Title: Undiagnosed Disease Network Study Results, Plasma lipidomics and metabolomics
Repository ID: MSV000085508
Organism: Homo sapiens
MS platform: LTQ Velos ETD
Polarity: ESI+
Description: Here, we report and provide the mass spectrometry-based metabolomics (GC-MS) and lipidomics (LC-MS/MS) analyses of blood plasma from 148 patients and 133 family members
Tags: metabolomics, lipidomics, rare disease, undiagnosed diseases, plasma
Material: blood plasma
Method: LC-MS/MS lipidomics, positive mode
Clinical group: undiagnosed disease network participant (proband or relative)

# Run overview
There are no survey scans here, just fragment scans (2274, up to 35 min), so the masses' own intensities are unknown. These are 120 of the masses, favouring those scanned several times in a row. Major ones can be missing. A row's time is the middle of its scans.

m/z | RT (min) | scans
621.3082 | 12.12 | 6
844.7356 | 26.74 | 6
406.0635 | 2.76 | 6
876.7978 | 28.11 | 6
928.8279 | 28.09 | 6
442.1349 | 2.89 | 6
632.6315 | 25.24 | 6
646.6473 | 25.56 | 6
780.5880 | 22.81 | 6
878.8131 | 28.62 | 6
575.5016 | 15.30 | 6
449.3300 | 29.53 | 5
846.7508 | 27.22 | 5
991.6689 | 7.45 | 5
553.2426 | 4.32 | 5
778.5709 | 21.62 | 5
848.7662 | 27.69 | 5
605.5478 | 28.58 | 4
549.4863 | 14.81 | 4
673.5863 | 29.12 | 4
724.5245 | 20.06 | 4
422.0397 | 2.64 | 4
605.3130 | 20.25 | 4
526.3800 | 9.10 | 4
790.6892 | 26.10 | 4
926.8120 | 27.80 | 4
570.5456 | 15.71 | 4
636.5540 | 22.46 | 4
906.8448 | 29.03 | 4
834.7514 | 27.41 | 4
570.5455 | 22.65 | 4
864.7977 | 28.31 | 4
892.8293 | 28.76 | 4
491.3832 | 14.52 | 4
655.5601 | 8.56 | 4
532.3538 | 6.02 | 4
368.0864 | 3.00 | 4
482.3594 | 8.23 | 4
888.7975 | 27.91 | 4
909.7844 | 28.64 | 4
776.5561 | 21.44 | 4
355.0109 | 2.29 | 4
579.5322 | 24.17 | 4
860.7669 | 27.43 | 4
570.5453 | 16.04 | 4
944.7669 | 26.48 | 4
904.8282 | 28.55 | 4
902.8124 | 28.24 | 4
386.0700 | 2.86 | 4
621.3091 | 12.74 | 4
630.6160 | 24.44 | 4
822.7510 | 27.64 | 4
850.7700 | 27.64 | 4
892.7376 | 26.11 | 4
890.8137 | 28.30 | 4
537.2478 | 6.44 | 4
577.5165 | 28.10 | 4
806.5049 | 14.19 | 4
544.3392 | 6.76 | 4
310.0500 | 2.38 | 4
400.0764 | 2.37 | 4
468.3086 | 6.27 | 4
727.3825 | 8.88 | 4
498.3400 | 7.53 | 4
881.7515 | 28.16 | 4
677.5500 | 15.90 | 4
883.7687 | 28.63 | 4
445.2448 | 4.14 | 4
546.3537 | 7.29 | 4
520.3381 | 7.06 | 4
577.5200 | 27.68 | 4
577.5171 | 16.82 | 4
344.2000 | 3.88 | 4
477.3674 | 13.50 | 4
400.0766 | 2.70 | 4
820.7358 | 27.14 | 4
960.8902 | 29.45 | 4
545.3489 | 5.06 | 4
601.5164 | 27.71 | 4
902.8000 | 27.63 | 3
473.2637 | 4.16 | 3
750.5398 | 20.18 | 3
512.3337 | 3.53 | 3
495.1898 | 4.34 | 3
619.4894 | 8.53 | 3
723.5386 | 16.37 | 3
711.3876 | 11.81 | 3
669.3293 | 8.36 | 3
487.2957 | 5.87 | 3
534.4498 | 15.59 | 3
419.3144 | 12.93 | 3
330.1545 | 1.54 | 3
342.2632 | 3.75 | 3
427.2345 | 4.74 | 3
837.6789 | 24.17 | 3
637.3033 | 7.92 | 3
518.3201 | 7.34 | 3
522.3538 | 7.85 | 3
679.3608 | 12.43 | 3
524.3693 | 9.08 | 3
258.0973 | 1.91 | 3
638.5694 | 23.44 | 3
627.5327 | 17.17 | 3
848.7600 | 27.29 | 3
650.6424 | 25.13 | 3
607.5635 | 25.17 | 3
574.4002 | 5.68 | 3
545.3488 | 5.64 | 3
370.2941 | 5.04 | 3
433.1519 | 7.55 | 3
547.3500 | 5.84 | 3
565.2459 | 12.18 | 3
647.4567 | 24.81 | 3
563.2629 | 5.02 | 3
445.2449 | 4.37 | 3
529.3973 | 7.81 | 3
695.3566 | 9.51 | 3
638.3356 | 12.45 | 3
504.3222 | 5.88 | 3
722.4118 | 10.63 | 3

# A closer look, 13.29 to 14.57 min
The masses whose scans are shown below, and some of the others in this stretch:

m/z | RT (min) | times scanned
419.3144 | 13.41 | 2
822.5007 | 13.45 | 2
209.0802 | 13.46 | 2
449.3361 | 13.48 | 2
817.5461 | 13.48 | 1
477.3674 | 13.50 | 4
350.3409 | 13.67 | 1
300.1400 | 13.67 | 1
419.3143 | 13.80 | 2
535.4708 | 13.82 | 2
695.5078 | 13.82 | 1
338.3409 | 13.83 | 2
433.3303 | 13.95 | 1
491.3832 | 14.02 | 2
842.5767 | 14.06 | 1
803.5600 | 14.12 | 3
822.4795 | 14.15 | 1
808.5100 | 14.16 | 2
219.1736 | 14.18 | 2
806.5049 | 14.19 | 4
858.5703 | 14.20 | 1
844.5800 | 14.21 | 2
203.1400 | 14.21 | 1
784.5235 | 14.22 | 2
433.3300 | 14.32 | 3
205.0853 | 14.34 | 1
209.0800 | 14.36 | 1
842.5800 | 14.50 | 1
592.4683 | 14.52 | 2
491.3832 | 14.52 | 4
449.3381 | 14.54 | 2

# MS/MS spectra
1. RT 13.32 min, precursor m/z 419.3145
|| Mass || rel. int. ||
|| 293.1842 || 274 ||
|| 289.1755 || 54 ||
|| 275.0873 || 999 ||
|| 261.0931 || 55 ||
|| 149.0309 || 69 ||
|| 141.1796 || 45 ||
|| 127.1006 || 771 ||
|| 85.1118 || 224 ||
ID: Composition C26H43O4+; not identified further. A better scan would help confirm this. Much of the strong signal is not assigned to this ion.

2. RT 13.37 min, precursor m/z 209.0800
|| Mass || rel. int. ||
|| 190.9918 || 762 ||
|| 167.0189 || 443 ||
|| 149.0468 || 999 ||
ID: Best ion formula, uncertain: C11H13O4+. Much of the strong signal is not assigned to this ion.

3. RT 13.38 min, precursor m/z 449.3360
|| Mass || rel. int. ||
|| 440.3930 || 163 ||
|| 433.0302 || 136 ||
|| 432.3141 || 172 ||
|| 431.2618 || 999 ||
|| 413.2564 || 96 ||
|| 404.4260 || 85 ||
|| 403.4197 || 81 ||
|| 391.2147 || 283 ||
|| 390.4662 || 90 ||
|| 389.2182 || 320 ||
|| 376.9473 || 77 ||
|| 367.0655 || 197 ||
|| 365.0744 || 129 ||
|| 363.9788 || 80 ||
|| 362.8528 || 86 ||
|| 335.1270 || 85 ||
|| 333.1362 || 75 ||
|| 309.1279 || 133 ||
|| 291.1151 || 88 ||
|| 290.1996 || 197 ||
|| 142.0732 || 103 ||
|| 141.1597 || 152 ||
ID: Best ion formula, uncertain: C26H45N2O4+. A better scan would help confirm this. Much of the strong signal is not assigned to this ion.

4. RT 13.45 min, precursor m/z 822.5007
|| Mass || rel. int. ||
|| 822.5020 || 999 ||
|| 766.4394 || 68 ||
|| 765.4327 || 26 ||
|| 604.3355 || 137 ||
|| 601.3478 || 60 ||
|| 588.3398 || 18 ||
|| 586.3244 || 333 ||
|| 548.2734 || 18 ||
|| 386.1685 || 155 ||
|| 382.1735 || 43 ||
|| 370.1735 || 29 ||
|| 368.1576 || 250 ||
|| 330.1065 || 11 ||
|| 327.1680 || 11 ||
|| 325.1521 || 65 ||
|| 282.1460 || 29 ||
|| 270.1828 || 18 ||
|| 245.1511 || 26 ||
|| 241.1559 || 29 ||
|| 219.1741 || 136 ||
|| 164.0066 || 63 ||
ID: C48H69N3NaO7+; most likely C48H69N3O7 as [M+Na]+. No structure assigned.
Structure candidates for C48H69N3O7 [M+Na]+, most likely first:
- CC(C)(C)c1cc(Cn2c(=O)n(Cc3cc(C(C)(C)C)c(O)c(C(C)(C)C)c3)c(=O)n(Cc3cc(C(C)(C)C)c(O)c(C(C)(C)CO)c3)c2=O)cc(C(C)(C)C)c1O (in silico), p=0.07
- CC(C)(C)c1cc(Cn2c(=O)n(Cc3cc(C(C)(C)C)c(O)c(C(C)(C)C)c3)c(=O)n(C(O)c3cc(C(C)(C)C)c(O)c(C(C)(C)C)c3)c2=O)cc(C(C)(C)C)c1O (in silico), p=0.04
- CC(C)(C)c1cc(Cn2c(=O)n(Cc3cc(C(C)(C)C)c(O)c(C(C)(C)C)c3)c(=O)n(Cc3cc(C(C)(C)C)c(O)c(C(C)(C)C)c3O)c2=O)cc(C(C)(C)C)c1O (in silico), p=0.04
- none of these, p=0.85
Fragment ions:
- 164.0066 C4H3N3NaO3+
- 219.1741 C15H23O+
- 241.1559 C15H22NaO+
- 245.1511 C14H22NaO2+
- 270.1828 C16H25NNaO+
- 282.1460 C16H21NNaO2+
- 325.1521 C17H22N2NaO3+
- 368.1576 C18H23N3NaO4+
- 370.1735 C18H25N3NaO4+
- 382.1735 C19H25N3NaO4+
- 601.3478 C36H50NaO6+
- 766.4394 C44H61N3NaO7+
- 822.5020 precursor

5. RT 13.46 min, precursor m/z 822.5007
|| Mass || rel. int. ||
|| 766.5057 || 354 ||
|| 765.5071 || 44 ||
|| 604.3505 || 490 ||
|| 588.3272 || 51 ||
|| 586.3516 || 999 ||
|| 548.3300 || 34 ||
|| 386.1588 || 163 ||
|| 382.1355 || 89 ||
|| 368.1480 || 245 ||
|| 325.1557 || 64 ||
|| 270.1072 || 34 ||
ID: C48H69N3NaO7+; most likely C48H69N3O7 as [M+Na]+. No structure assigned. A better scan would help confirm this.
Structure candidates for C48H69N3O7 [M+Na]+, most likely first:
- CC(C)(C)c1cc(Cn2c(=O)n(Cc3cc(C(C)(C)C)c(O)c(C(C)(C)C)c3)c(=O)n(Cc3cc(C(C)(C)C)c(O)c(C(C)(C)CO)c3)c2=O)cc(C(C)(C)C)c1O (in silico), p=0.05
- CC(C)(C)c1cc(Cn2c(=O)n(Cc3cc(C(C)(C)C)c(O)c(C(C)(C)C)c3)c(=O)n(C(O)c3cc(C(C)(C)C)c(O)c(C(C)(C)C)c3)c2=O)cc(C(C)(C)C)c1O (in silico), p=0.03
- CC(C)(C)c1cc(Cn2c(=O)n(Cc3cc(C(C)(C)C)c(O)c(C(C)(C)C)c3)c(=O)n(Cc3cc(C(C)(C)C)c(O)c(C(C)(C)C)c3O)c2=O)cc(C(C)(C)C)c1O (in silico), p=0.03
- none of these, p=0.89
Fragment ions:
- 325.1557 C22H22NaO+
- 368.1480 C21H22NO5+
- 382.1355 C18H21N3NaO5+
- 386.1588 C21H24NO6+
- 586.3516 C37H48NO5+
- 588.3272 C34H47NNaO6+
- 604.3505 C37H47N3NaO3+

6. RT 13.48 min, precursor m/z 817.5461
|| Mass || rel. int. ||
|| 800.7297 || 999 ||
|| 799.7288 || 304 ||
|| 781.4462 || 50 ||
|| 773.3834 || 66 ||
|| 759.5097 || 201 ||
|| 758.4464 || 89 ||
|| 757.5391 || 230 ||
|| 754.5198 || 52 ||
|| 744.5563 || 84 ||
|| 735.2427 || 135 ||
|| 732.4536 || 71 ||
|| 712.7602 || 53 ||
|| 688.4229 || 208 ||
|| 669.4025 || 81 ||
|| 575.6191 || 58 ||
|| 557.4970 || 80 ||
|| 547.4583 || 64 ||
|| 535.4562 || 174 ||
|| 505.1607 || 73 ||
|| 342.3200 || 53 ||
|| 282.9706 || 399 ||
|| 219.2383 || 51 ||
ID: Elutes with scan 4, and together they fit one molecule, C48H69N3O7, as [M+Na]+ there and [M+NH4]+ here. That would make the ion C48H73N4O7+.

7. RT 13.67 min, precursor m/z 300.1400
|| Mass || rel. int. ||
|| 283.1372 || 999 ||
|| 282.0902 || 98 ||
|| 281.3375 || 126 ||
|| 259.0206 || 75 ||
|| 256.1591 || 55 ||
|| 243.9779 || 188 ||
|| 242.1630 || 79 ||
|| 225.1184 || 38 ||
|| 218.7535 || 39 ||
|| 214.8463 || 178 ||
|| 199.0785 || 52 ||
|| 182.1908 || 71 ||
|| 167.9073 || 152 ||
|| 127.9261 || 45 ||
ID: Ranked ion formulas (unconfirmed): C18H22NOS+ 0.10.

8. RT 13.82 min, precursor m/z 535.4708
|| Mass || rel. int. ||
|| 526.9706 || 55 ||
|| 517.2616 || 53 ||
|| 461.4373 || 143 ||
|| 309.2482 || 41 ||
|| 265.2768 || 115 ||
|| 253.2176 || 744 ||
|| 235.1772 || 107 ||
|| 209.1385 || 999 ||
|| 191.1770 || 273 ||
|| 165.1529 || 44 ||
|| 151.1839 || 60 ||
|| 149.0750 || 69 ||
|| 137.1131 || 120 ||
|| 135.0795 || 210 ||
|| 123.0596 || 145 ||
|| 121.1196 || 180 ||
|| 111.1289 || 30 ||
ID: Best ion formula, uncertain: C34H63O4+. A better scan would help confirm this.

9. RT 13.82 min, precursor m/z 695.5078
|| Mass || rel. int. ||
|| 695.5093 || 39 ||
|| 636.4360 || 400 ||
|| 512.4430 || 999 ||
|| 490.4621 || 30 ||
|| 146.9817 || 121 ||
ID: C37H73N2NaO6P+; most likely C37H73N2O6P as [M+Na]+. No structure assigned.
Fragment ions:
- 146.9817 C2H5NaO4P+
- 636.4360 C34H64NNaO6P+
- 695.5093 precursor

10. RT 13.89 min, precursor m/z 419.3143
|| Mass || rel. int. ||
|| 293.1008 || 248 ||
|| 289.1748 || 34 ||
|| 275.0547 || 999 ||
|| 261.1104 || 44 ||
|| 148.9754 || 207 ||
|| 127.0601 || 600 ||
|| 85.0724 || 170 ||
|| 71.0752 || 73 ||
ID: Composition C26H43O4+; not identified further. A better scan would help confirm this. Much of the strong signal is not assigned to this ion.

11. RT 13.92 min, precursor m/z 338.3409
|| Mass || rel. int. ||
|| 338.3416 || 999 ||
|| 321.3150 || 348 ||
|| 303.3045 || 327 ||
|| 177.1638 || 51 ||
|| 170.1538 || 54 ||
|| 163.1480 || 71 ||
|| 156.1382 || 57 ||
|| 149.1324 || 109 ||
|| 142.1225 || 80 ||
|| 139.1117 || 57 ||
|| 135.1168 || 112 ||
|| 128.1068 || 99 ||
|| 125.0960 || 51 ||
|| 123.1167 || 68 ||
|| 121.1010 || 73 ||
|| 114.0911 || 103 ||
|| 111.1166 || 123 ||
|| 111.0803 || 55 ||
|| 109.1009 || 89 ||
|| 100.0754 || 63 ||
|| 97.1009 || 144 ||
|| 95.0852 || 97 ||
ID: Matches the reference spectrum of FA 22:1 amide: C22H43NO, ion [M+H]+.
Fragment ions:
- 97.1009 C7H13+
- 109.1009 C8H13+
- 111.1166 C8H15+
- 114.0911 C6H12NO+
- 121.1010 C9H13+
- 123.1167 C9H15+
- 128.1068 C7H14NO+
- 135.1168 C10H15+
- 139.1117 C9H15O+
- 142.1225 C8H16NO+
- 149.1324 C11H17+
- 156.1382 C9H18NO+
- 163.1480 C12H19+
- 170.1538 C10H20NO+
- 177.1638 C13H21+
- 303.3045 C22H39+
- 321.3150 C22H41O+
- 338.3416 precursor

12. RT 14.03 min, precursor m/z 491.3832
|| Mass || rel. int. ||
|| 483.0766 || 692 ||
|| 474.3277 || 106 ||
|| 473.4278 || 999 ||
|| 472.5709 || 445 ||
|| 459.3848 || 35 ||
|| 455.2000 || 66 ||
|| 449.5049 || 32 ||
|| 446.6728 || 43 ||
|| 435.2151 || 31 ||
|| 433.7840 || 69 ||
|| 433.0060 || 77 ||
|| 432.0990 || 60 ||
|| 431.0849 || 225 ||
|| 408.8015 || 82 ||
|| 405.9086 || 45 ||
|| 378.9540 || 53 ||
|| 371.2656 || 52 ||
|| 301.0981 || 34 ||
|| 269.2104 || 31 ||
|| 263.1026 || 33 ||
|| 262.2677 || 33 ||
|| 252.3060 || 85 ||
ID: Best ion formula, uncertain: C29H51N2O4+. A better scan would help confirm this. Much of the strong signal is not assigned to this ion.

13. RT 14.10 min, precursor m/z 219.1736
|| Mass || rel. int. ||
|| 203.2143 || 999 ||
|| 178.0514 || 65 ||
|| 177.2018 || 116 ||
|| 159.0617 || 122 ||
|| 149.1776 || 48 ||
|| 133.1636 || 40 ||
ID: Best ion formula, uncertain: C15H23O+. A better scan would help confirm this. Much of the strong signal is not assigned to this ion.

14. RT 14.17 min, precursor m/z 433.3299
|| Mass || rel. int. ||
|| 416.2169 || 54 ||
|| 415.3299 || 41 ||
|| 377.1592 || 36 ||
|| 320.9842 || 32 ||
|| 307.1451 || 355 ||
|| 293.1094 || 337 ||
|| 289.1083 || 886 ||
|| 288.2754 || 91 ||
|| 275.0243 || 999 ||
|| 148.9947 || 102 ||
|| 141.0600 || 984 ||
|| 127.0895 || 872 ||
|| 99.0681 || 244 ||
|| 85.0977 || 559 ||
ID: Best ion formula, uncertain: C27H45O4+. A better scan would help confirm this. Much of the strong signal is not assigned to this ion.

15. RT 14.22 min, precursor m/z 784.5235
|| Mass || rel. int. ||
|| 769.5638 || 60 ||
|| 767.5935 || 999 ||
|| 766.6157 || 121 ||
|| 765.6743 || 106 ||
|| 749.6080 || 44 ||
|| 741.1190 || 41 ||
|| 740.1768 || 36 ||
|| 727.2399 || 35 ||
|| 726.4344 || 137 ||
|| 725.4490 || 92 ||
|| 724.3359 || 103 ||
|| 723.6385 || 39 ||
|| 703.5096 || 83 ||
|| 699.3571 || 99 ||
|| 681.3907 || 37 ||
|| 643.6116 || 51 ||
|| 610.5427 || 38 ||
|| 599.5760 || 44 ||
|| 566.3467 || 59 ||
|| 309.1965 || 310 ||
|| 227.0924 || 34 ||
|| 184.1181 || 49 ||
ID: Best ion formula, uncertain: C48H70N3O6+. This ion alone may not settle the call.

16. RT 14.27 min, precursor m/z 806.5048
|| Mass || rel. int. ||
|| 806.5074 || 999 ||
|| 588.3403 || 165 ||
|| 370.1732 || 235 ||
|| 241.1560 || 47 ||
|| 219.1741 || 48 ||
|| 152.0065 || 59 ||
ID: [M+Na]+ of C48H69N3O6; a weak lead is CC(C)Cc1cc(Cn2c(=O)n(Cc3cc(CC(C)C)c(O)c(C(C)(C)C)c3)c(=O)n(Cc3cc(CC(C)C)c(O)c(C(C)(C)C)c3)c2=O)cc(C(C)(C)C)c1O or something close to it.
Fragment ions:
- 152.0065 C3H3N3NaO3+
- 219.1741 C15H23O+
- 241.1560 C15H22NaO+
- 370.1732 C18H25N3NaO4+
- 806.5074 precursor

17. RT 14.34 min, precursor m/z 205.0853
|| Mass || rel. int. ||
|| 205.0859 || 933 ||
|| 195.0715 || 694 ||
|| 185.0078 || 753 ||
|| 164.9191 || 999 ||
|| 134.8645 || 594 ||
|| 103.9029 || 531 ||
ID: Best ion formula, uncertain: C12H13O3+.

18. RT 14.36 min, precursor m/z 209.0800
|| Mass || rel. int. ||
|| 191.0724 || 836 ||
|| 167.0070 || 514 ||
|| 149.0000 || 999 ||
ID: Composition C11H13O4+; not identified further. A better scan would help confirm this. Much of the strong signal is not assigned to this ion.

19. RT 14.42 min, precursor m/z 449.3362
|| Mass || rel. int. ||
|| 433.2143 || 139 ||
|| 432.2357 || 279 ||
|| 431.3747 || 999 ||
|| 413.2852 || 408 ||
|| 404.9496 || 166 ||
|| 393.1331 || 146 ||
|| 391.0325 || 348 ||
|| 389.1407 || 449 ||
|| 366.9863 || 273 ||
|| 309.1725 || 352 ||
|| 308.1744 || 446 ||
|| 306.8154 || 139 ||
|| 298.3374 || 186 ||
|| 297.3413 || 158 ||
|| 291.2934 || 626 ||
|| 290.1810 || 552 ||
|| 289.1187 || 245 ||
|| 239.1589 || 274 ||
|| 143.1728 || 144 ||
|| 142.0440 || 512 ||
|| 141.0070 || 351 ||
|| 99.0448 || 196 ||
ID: Best ion formula, uncertain: C26H45N2O4+. A better scan would help confirm this. Much of the strong signal is not assigned to this ion.

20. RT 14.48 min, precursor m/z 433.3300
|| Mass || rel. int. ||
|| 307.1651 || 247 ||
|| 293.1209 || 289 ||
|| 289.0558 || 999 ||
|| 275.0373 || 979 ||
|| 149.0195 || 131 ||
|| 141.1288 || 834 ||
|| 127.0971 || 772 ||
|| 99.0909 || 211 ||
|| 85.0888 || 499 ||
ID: Best ion formula, uncertain: C27H45O4+. A better scan would help confirm this. Much of the strong signal is not assigned to this ion.

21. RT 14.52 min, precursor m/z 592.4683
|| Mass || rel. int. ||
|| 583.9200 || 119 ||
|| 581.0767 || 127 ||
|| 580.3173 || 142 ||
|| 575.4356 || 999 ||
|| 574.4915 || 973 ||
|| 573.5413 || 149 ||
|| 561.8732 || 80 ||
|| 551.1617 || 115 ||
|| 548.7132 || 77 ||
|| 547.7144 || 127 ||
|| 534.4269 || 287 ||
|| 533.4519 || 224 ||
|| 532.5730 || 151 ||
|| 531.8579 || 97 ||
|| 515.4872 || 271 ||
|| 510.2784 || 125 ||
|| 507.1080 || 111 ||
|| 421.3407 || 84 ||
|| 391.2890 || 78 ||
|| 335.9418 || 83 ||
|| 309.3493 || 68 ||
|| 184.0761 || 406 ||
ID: Composition C32H67NO6P+; not identified further. A better scan would help confirm this.

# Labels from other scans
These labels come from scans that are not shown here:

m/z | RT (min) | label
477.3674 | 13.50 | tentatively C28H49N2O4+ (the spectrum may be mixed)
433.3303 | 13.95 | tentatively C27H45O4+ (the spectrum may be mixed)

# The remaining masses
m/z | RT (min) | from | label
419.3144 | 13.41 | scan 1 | probably C26H43O4+ (the spectrum may be mixed)
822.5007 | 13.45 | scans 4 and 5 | probably C48H69N3O7 [M+Na]+
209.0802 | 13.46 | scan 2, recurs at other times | tentatively C11H13O4+ (the spectrum may be mixed) (perhaps background, or a peak's tail)
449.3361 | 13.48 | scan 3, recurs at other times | tentatively C26H45N2O4+ (the spectrum may be mixed) (perhaps background, or a peak's tail)
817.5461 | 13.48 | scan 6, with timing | probably [M+NH4]+ of the molecule that gives 822.5007 (C48H69N3O7)
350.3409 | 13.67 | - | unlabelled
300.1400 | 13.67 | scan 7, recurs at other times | unlabelled (perhaps background, or a peak's tail)
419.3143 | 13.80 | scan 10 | probably C26H43O4+ (the spectrum may be mixed)
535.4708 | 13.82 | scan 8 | tentatively C34H63O4+
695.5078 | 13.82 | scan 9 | probably C37H73N2O6P [M+Na]+
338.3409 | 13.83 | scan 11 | putatively FA 22:1 amide, C22H43NO [M+H]+, usually a lab contaminant
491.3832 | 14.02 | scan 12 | tentatively C29H51N2O4+ (the spectrum may be mixed)
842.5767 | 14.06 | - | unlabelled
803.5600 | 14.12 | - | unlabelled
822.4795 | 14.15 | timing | probably [M+K]+ of the molecule that gives 806.5049 (C48H69N3O6), usually a lab contaminant
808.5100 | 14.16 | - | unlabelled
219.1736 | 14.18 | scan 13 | tentatively C15H23O+ (the spectrum may be mixed)
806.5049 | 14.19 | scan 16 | tentatively CC(C)Cc1cc(Cn2c(=O)n(Cc3cc(CC(C)C)c(O)c(C(C)(C)C)c3)c(=O)n(Cc3cc(CC(C)C)c(O)c(C(C)(C)C)c3)c2=O)cc(C(C)(C)C)c1O or an isomer, C48H69N3O6 [M+Na]+, usually a lab contaminant
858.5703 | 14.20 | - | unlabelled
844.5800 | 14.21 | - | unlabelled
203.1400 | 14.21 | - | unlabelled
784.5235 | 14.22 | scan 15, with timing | probably [M+H]+ of the molecule that gives 806.5049 (C48H69N3O6), usually a lab contaminant
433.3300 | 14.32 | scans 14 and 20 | tentatively C27H45O4+ (the spectrum may be mixed)
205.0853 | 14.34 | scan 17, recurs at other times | tentatively C12H13O3+ (perhaps background, or a peak's tail)
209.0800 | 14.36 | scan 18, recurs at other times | probably C11H13O4+ (the spectrum may be mixed) (perhaps background, or a peak's tail)
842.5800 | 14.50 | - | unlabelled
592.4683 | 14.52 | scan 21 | probably C32H67NO6P+
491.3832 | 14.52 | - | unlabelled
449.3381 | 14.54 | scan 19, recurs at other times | tentatively C26H45N2O4+ (the spectrum may be mixed) (perhaps background, or a peak's tail)

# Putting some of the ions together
- At 13.45 min, 2 masses probably come from one molecule, C48H69N3O7: 822.5007 [M+Na]+ and 817.5461 [M+NH4]+.
- At 14.19 min, 3 masses probably come from one molecule, tentatively CC(C)Cc1cc(Cn2c(=O)n(Cc3cc(CC(C)C)c(O)c(C(C)(C)C)c3)c(=O)n(Cc3cc(CC(C)C)c(O)c(C(C)(C)C)c3)c2=O)cc(C(C)(C)C)c1O or an isomer (C48H69N3O6), usually a lab contaminant: 806.5049 [M+Na]+, 784.5235 [M+H]+ and 822.4795 [M+K]+.